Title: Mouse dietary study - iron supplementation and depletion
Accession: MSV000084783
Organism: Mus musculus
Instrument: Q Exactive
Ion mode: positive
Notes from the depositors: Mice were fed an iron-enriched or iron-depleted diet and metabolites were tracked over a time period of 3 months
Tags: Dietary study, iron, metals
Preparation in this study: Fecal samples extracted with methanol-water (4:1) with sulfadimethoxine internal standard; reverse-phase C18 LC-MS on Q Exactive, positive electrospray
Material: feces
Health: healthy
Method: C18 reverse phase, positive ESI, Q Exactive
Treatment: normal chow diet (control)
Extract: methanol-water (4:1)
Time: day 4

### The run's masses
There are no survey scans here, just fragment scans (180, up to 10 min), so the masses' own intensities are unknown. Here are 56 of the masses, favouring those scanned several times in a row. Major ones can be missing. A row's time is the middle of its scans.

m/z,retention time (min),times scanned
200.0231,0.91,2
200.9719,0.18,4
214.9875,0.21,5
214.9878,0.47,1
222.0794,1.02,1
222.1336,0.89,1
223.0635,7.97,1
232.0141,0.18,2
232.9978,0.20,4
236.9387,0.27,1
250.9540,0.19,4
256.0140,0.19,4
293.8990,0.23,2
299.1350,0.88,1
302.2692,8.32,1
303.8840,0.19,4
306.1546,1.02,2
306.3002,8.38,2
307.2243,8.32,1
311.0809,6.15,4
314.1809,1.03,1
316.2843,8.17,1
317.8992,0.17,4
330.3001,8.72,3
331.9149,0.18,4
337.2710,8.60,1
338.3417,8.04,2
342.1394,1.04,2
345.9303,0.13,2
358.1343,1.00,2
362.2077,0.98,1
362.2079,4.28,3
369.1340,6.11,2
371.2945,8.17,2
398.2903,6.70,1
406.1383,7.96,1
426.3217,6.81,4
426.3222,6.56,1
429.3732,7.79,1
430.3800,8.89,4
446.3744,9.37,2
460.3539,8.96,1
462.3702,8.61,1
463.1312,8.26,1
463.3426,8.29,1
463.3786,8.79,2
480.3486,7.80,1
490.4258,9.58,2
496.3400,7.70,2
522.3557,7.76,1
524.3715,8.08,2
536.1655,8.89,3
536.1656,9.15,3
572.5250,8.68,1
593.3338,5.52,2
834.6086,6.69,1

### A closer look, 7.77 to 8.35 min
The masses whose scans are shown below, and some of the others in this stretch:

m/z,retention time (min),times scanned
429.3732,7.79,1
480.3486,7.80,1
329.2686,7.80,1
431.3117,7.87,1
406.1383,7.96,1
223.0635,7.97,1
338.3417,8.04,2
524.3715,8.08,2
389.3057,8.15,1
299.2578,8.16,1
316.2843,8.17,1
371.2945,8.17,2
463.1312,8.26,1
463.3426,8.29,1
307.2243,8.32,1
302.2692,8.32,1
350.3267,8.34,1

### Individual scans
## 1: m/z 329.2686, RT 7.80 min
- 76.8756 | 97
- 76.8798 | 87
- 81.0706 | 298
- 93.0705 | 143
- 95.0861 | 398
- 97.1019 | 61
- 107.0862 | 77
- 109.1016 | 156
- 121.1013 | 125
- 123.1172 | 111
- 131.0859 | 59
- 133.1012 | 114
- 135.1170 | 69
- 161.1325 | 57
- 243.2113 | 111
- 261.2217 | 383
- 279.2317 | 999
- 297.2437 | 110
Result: C19H37O4+; most likely C19H36O4 as [M+H]+. No structure assigned.
Peaks:
m/z 81.0706 C6H9+
m/z 93.0705 C7H9+
m/z 95.0861 C7H11+
m/z 97.1019 C7H13+
m/z 107.0862 C8H11+
m/z 109.1016 C8H13+
m/z 121.1013 C9H13+
m/z 123.1172 C9H15+
m/z 131.0859 C10H11+
m/z 133.1012 C10H13+
m/z 135.1170 C10H15+
m/z 161.1325 C12H17+
m/z 243.2113 C18H27+
m/z 261.2217 C18H29O+
m/z 279.2317 C18H31O2+
m/z 297.2437 C18H33O3+ loss of CH4O

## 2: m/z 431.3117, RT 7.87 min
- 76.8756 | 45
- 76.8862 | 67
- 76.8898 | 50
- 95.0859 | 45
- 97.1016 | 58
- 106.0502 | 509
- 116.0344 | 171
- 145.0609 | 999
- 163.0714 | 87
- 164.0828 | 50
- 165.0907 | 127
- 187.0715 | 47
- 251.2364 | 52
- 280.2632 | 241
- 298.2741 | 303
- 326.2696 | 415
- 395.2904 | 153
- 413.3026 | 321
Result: C22H43N2O6+; most likely C22H42N2O6 as [M+H]+. No structure assigned. Class: Carboxylic acids and derivatives.
Peaks:
m/z 95.0859 C7H11+
m/z 97.1016 C7H13+
m/z 106.0502 C3H8NO3+
m/z 116.0344 C4H6NO3+
m/z 145.0609 C5H9N2O3+
m/z 163.0714 C5H11N2O4+
m/z 165.0907 C10H13O2+
m/z 187.0715 C7H11N2O4+
m/z 251.2364 C17H31O+
m/z 280.2632 C18H34NO+
m/z 298.2741 C18H36NO2+
m/z 326.2696 C19H36NO3+
m/z 395.2904 C22H39N2O4+ loss of 2 H2O
m/z 413.3026 C22H41N2O5+ loss of H2O

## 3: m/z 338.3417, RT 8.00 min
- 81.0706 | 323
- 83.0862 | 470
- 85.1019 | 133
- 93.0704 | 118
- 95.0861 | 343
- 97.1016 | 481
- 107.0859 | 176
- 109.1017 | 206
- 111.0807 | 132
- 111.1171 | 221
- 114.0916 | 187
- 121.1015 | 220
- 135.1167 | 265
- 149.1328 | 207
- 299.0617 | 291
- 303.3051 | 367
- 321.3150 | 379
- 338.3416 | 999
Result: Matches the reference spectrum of FA 22:1 amide: C22H43NO, ion [M+H]+. Compound class: fatty acid amide.
Peaks:
m/z 81.0706 C6H9+
m/z 83.0862 C6H11+
m/z 85.1019 C6H13+
m/z 93.0704 C7H9+
m/z 95.0861 C7H11+
m/z 97.1016 C7H13+
m/z 107.0859 C8H11+
m/z 109.1017 C8H13+
m/z 111.0807 C7H11O+
m/z 111.1171 C8H15+
m/z 114.0916 C6H12NO+
m/z 121.1015 C9H13+
m/z 135.1167 C10H15+
m/z 149.1328 C11H17+
m/z 303.3051 C22H39+ loss of H2O + NH3
m/z 321.3150 C22H41O+ loss of NH3
m/z 338.3416 precursor

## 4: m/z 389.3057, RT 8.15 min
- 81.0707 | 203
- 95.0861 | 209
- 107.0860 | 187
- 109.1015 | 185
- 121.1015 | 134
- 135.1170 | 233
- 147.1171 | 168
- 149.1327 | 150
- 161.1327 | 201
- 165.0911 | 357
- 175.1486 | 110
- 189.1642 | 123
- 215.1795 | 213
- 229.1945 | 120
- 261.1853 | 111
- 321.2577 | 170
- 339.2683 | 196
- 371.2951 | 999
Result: Composition C25H41O3+; not identified further.
Peaks:
m/z 81.0707 C6H9+
m/z 95.0861 C7H11+
m/z 107.0860 C8H11+
m/z 109.1015 C8H13+
m/z 121.1015 C9H13+
m/z 135.1170 C10H15+
m/z 147.1171 C11H15+
m/z 149.1327 C11H17+
m/z 161.1327 C12H17+
m/z 165.0911 C10H13O2+
m/z 175.1486 C13H19+
m/z 189.1642 C14H21+
m/z 215.1795 C16H23+
m/z 229.1945 C17H25+
m/z 261.1853 C17H25O2+
m/z 321.2577 C24H33+
m/z 339.2683 C24H35O+
m/z 371.2951 C25H39O2+ loss of H2O

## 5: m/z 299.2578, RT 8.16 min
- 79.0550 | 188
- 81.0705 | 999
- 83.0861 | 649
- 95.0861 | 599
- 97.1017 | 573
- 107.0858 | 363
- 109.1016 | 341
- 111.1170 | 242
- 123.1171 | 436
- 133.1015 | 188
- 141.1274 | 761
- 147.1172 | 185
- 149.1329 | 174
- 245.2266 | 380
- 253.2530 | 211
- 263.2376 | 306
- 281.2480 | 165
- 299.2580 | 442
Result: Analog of FA 18:2; mass difference +18.0106, +H2O. Ion formula C18H35O3+. Suggests water added: a hydrated form, or a less dehydrated ion of the same compound. The scaffold is a hypothesis.
Peaks:
m/z 81.0705 C6H9+
m/z 83.0861 C6H11+
m/z 95.0861 C7H11+
m/z 97.1017 C7H13+
m/z 107.0858 C8H11+
m/z 109.1016 C8H13+
m/z 111.1170 C8H15+
m/z 123.1171 C9H15+
m/z 133.1015 C10H13+
m/z 141.1274 C9H17O+
m/z 147.1172 C11H15+
m/z 149.1329 C11H17+
m/z 245.2266 C18H29+ loss of 3 H2O
m/z 263.2376 C18H31O+ loss of 2 H2O
m/z 281.2480 C18H33O2+ loss of H2O
m/z 299.2580 precursor

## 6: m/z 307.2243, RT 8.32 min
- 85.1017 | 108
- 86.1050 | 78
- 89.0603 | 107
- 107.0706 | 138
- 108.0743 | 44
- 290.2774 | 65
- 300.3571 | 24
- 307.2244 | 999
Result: C17H32NaO3+; most likely C17H32O3 as [M+Na]+. No structure assigned. This ion alone may not settle the call.
Peaks:
m/z 85.1017 C6H13+
m/z 107.0706 C4H11O3+
m/z 307.2244 precursor

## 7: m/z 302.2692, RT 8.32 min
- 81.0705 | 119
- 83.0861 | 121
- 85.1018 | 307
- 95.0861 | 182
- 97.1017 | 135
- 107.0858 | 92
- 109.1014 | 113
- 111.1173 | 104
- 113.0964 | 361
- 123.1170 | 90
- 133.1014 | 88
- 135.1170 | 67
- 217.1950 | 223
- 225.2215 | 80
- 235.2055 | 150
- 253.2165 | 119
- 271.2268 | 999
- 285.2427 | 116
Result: Comes out with scan 6, and the two masses fit one molecule, C17H32O3, as [M+Na]+ there and [M+NH4]+ here. The ion is then C17H36NO3+.
Peaks:
m/z 81.0705 C6H9+
m/z 83.0861 C6H11+
m/z 85.1018 C6H13+
m/z 95.0861 C7H11+
m/z 97.1017 C7H13+
m/z 107.0858 C8H11+
m/z 109.1014 C8H13+
m/z 111.1173 C8H15+
m/z 113.0964 C7H13O+
m/z 123.1170 C9H15+
m/z 133.1014 C10H13+
m/z 135.1170 C10H15+
m/z 217.1950 C16H25+
m/z 225.2215 C15H29O+ loss of C2H7NO2
m/z 235.2055 C16H27O+
m/z 253.2165 C16H29O2+
m/z 271.2268 C16H31O3+ loss of CH5N
m/z 285.2427 C17H33O3+ loss of NH3

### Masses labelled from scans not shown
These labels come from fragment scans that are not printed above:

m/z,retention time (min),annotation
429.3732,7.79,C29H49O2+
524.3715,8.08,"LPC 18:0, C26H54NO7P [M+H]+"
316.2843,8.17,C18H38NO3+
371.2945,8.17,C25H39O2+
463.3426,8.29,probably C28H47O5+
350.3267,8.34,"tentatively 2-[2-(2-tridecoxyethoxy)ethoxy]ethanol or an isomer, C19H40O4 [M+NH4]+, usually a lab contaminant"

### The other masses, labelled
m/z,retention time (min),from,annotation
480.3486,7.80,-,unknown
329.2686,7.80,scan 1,probably C19H36O4 [M+H]+
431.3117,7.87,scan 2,probably C22H42N2O6 [M+H]+
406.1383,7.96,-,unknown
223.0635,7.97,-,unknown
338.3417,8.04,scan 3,"putatively FA 22:1 amide, C22H43NO [M+H]+, usually a lab contaminant"
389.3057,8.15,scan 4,C25H41O3+
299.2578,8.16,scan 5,C18H35O3+
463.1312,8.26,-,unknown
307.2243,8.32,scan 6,probably C17H32O3 [M+Na]+
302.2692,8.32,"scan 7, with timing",probably [M+NH4]+ of the molecule that gives 307.2243 (C17H32O3)

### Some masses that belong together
- At 8.32 min, 2 masses probably come from one molecule, C17H32O3: 307.2243 [M+Na]+ and 302.2692 [M+NH4]+.